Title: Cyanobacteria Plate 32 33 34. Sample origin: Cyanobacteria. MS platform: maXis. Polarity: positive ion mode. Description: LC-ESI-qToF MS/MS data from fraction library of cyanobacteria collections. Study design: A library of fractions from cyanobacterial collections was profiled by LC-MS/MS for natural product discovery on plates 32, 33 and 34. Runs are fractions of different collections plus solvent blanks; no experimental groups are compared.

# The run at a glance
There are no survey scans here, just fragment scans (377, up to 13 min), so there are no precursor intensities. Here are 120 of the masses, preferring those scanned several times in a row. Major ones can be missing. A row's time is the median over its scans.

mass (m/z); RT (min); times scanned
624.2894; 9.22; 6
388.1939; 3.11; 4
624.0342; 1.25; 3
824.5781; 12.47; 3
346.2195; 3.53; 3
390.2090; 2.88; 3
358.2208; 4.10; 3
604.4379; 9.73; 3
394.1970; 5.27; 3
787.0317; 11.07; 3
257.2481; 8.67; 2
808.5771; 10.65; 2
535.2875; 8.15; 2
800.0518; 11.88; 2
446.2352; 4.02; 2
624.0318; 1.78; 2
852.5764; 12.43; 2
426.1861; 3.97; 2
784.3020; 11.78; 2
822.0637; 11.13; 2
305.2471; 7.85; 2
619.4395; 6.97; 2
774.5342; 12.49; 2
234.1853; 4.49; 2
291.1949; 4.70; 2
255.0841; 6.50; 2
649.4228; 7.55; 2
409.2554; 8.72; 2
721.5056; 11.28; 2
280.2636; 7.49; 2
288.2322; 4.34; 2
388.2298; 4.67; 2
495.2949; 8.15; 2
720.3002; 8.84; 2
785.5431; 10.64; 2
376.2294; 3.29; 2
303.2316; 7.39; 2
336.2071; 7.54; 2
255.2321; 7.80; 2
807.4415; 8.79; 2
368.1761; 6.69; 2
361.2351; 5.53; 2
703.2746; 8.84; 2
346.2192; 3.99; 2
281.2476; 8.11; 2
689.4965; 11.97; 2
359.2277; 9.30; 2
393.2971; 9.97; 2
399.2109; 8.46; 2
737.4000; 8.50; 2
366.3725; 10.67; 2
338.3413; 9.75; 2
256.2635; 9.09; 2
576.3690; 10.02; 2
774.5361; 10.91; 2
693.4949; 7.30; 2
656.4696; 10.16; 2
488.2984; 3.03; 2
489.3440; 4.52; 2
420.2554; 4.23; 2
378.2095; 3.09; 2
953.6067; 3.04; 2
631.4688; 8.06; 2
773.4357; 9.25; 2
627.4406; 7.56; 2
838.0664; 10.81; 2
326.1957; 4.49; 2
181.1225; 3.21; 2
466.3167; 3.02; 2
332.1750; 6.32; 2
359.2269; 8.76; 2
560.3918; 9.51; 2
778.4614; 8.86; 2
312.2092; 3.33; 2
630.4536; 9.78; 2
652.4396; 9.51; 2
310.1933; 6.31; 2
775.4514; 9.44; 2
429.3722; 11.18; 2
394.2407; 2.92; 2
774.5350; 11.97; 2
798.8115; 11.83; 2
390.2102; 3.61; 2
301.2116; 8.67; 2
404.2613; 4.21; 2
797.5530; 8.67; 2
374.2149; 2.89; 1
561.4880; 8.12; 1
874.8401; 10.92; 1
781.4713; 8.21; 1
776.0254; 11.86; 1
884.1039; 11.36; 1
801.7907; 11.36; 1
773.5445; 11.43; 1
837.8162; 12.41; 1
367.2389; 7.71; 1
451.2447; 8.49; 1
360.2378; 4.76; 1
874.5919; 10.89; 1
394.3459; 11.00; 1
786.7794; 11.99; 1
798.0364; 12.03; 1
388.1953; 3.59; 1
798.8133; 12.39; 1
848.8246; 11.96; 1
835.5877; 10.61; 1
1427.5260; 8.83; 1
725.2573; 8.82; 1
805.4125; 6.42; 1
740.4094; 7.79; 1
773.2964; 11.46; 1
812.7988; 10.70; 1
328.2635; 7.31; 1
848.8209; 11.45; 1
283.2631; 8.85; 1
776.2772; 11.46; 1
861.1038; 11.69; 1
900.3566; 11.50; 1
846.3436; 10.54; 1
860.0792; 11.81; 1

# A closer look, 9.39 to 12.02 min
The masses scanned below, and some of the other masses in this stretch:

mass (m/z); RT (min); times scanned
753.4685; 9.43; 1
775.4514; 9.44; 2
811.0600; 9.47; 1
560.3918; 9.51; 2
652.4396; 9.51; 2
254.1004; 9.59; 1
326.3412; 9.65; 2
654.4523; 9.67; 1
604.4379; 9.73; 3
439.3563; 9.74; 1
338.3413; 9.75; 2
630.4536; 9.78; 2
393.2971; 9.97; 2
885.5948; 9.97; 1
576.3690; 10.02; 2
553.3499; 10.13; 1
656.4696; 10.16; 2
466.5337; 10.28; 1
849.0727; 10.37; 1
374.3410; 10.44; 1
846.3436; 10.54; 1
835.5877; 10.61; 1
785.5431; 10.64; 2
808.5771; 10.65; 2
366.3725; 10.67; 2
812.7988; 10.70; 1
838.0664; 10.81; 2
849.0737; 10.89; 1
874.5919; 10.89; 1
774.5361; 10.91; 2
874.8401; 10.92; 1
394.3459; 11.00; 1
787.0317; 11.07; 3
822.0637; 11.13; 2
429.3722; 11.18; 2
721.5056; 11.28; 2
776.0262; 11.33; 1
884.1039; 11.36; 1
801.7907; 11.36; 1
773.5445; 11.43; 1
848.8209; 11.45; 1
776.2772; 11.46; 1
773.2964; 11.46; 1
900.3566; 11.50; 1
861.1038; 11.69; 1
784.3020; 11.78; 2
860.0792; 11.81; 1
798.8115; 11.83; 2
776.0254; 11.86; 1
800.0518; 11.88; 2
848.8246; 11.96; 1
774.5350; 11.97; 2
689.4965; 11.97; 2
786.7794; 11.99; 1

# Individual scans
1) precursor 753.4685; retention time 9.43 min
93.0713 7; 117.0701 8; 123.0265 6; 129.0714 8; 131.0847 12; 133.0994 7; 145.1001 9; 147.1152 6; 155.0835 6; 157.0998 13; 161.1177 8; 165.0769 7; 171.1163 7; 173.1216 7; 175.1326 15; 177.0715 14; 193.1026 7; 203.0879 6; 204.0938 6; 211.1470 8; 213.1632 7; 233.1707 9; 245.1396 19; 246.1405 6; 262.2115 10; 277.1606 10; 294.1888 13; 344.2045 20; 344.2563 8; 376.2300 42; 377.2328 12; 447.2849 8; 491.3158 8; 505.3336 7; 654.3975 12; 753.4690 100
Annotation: Fragments with one fitting formula: 171.1163 C13H15+, 161.1177 C8H17O3+, 117.0701 C9H9+.

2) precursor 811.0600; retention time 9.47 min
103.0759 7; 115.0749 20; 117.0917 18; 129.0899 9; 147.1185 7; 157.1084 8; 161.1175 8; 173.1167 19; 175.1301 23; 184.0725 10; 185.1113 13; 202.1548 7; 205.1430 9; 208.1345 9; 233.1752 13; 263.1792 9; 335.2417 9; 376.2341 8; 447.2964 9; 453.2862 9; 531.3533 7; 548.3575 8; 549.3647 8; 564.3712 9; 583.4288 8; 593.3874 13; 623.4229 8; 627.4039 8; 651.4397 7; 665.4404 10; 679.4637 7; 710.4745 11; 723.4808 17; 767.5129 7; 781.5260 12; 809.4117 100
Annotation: Fragments with one fitting formula: 161.1175 C8H17O3+, 117.0917 C6H13O2+, 103.0759 C5H11O2+.

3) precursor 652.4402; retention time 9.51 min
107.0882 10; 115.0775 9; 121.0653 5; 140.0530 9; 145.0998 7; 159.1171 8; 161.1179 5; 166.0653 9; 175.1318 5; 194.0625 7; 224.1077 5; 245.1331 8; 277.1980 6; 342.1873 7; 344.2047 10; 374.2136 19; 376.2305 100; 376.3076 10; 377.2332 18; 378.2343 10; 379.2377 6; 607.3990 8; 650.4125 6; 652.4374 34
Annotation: Fragments with one fitting formula: 161.1179 C8H17O3+, 159.1171 C12H15+.

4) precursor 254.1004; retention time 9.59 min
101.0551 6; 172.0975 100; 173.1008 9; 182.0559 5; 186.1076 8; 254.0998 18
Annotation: Ion C10H17NNaO5+, likely [M+Na]+ of C10H17NO5; structure open. Confidence 0.90.
Structure candidates for C10H17NO5 [M+Na]+, most likely first: 2-[acetyl(2-acetyloxyethyl)amino]ethyl acetate, CC(=O)OCCN(CCOC(C)=O)C(C)=O (0.42); (2-acetamido-3-acetyloxybutyl) acetate, CC(=O)NC(COC(C)=O)C(C)OC(C)=O (0.04); CC(=O)OCC(COC(C)=O)N(C)C(C)=O (in silico) (0.03); none of these (0.51)
Annotated peaks: 172.0975: C8H14NO3+ loss of C2H3NaO2; 254.0998: C10H17NNaO5+ (precursor)

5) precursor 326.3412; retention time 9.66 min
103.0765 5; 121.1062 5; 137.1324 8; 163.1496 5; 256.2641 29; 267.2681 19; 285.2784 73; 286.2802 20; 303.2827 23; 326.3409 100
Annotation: Ion formula C21H44NO+; adduct and structure open. A better scan would help confirm this.

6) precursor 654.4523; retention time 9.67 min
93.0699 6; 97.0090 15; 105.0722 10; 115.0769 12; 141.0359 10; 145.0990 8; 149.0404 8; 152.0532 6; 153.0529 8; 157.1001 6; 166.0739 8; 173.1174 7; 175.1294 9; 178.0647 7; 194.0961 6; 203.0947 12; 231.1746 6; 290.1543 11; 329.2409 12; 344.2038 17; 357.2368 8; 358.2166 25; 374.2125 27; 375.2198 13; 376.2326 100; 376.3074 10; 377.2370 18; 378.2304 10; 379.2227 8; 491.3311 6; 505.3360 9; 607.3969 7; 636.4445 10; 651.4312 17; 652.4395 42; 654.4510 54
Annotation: Fragments with one fitting formula: 93.0699 C7H9+.

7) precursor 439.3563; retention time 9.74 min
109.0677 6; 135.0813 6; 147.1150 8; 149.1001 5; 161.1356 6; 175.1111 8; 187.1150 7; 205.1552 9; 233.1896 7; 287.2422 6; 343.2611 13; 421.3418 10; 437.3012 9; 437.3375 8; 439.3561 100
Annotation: Tentative composition C30H47O2+.

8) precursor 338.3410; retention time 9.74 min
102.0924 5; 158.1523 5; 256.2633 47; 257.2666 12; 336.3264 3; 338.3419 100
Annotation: Likely N-cyclohexylhexadecanamide, CCCCCCCCCCCCCCCC(=O)NC1CCCCC1 or a close isomer (C22H43NO, [M+H]+). Confidence 0.73.
Annotated peaks: 256.2633: C16H34NO+ loss of C6H10; 338.3419: C22H44NO+ (precursor)

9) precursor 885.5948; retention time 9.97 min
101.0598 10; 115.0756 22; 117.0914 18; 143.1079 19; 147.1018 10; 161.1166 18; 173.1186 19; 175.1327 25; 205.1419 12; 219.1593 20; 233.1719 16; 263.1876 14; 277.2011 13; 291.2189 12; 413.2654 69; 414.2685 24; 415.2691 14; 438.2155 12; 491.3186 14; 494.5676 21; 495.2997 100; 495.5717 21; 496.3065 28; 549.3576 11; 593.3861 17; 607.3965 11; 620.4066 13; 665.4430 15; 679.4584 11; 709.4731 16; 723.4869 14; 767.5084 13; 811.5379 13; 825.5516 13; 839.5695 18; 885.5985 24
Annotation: Fragments with one fitting formula: 117.0914 C6H13O2+, 115.0756 C6H11O2+.

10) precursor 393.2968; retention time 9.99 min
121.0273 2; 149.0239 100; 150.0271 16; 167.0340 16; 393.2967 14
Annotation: Ion C22H42NaO4+, likely [M+Na]+ of C22H42O4; structure open.

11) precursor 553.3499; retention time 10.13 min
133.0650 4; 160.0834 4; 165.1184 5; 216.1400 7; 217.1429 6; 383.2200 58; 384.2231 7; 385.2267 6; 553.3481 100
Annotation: Ion C32H50NaO6+, likely [M+Na]+ of C32H50O6; structure open. This ion alone may not settle the call. Confidence 0.70.
Annotated peaks: 133.0650: C9H9O+; 217.1429: C11H21O4+; 553.3481: C32H50NaO6+ (precursor)

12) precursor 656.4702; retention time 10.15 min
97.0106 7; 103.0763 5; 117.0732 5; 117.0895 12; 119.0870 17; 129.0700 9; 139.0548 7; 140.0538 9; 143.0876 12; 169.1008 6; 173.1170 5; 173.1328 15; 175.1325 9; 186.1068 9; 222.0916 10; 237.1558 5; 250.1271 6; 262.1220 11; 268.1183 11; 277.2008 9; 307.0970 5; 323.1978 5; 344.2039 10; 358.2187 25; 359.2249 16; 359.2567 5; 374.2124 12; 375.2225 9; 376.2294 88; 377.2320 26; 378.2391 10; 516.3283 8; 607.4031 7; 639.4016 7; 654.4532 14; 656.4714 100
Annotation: Fragments with one fitting formula: 173.1328 C13H17+, 169.1008 C13H13+, 129.0700 C10H9+, 103.0763 C5H11O2+.

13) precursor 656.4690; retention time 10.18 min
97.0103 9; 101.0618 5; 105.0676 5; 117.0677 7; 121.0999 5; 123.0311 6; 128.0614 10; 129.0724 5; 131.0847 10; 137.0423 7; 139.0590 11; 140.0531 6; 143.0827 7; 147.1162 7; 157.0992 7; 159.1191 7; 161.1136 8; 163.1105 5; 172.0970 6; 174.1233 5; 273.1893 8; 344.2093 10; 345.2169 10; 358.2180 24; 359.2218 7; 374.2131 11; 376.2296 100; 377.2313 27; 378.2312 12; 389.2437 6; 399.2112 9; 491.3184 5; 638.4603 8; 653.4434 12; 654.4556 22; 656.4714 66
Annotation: Fragments with one fitting formula: 147.1162 C11H15+, 131.0847 C10H11+.

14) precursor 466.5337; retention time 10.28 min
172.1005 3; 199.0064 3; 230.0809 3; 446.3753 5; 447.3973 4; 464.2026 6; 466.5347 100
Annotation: Tentative composition C32H68N+. A better scan would help confirm this.

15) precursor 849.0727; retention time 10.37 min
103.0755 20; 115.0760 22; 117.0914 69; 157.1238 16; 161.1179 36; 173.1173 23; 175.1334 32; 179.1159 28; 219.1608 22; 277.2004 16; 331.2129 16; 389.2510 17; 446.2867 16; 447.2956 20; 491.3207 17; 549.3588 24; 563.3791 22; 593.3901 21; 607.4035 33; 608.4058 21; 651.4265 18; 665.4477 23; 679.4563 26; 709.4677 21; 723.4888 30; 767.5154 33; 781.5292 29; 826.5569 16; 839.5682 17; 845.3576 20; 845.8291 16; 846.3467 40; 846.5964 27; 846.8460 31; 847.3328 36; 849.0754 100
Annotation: Fragments with one fitting formula: 161.1179 C8H17O3+, 117.0914 C6H13O2+, 115.0760 C6H11O2+.

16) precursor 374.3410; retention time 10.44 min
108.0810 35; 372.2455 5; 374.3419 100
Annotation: Ion formula C25H44NO+; adduct and structure open. A better scan would help confirm this. Confidence 0.91.
Structure candidates for C25H43NO [M+H]+, most likely first: N-(4-methylphenyl)octadecanamide, CCCCCCCCCCCCCCCCCC(=O)Nc1ccc(C)cc1 (0.13); none of these (0.87)
Annotated peaks: 108.0810: C7H10N+; 374.3419: C25H44NO+ (precursor)

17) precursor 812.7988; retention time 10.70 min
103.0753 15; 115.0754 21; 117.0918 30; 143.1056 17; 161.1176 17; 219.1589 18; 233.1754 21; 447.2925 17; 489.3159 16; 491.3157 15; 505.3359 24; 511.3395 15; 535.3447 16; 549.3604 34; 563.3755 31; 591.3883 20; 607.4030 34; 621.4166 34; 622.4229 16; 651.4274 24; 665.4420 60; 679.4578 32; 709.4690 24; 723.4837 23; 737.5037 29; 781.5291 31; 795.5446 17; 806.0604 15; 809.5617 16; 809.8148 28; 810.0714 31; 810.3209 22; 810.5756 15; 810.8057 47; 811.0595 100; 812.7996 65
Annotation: Fragments with one fitting formula: 161.1176 C8H17O3+, 117.0918 C6H13O2+.

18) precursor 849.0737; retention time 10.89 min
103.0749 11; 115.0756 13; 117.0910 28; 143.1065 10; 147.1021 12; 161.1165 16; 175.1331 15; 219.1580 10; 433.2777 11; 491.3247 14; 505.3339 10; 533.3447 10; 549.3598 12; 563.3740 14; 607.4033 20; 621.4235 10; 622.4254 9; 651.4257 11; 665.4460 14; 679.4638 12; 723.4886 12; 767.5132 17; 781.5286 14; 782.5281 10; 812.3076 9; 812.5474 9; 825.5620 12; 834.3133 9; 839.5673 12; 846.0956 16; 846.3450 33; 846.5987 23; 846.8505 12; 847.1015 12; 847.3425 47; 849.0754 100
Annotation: Fragments with one fitting formula: 147.1021 C7H15O3+, 115.0756 C6H11O2+.

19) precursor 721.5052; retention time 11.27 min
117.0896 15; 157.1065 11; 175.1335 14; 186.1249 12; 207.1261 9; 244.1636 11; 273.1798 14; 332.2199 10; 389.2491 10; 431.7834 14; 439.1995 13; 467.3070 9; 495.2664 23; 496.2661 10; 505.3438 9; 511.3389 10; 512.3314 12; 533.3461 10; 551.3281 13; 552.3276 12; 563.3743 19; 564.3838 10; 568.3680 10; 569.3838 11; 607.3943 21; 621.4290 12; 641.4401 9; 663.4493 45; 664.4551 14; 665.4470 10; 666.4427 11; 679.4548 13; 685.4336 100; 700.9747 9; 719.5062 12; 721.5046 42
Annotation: Tentative composition C44H70N2O4P+. This ion alone may not settle the call.

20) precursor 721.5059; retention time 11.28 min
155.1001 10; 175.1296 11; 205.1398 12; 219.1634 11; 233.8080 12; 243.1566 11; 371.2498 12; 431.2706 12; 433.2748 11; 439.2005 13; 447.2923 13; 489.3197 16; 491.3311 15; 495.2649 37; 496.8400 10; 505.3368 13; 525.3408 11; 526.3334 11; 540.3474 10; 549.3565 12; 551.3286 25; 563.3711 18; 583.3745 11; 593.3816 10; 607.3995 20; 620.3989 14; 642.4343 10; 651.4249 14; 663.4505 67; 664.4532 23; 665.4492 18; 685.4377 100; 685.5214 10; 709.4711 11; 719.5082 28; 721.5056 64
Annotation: Tentative composition C44H70N2O4P+. This ion alone may not settle the call.

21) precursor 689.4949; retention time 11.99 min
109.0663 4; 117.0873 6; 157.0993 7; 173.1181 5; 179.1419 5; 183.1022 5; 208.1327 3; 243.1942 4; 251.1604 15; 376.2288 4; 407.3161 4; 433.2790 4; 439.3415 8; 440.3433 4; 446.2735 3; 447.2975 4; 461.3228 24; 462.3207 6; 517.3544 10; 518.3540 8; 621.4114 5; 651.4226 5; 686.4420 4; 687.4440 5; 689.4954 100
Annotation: Ion C39H70NaO8+, likely [M+Na]+ of C39H70O8; structure open. A better scan would help confirm this. Confidence 0.81.
Annotated peaks: 173.1181: C9H17O3+; 179.1419: C12H19O+; 183.1022: C10H15O3+; 243.1942: C14H27O3+; 251.1604: C13H24NaO3+; 407.3161: C25H43O4+; 447.2975: C23H43O8+; 518.3540: C29H51NaO6+•; 689.4954: C39H70NaO8+ (precursor)

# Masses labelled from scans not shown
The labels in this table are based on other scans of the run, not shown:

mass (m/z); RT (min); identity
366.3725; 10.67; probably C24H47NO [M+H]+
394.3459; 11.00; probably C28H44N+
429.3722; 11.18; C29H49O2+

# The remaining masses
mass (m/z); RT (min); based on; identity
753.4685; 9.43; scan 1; unknown
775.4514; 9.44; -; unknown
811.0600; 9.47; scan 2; unknown
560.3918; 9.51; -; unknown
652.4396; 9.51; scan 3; unknown
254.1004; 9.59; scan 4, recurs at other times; probably C10H17NO5 [M+Na]+ (perhaps background, or a peak's tail)
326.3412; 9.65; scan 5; probably C21H44NO+
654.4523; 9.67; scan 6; unknown
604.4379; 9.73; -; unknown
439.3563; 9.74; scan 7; tentatively C30H47O2+
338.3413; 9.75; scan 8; likely N-cyclohexylhexadecanamide or an isomer, C22H43NO [M+H]+, usually a lab contaminant
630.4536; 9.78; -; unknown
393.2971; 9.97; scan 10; probably C22H42O4 [M+Na]+
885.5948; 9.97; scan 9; unknown
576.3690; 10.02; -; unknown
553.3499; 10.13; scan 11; probably C32H50O6 [M+Na]+
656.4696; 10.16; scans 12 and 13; unknown
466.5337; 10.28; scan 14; tentatively C32H68N+
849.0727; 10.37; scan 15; unknown
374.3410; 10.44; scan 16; probably C25H44NO+
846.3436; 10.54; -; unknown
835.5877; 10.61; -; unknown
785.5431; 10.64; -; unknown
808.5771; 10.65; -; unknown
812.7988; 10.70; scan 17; unknown
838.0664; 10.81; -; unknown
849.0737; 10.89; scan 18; unknown
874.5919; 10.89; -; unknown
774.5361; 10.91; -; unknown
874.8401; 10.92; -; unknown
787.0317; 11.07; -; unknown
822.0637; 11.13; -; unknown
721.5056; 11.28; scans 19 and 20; tentatively C44H70N2O4P+
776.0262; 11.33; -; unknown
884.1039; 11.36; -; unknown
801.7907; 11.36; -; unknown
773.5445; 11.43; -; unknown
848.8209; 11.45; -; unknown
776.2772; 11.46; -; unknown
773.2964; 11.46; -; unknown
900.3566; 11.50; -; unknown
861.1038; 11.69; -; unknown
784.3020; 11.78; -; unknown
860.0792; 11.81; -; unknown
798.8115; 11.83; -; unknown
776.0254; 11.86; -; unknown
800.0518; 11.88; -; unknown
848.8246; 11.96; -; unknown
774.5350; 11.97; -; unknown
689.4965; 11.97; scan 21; probably C39H70O8 [M+Na]+
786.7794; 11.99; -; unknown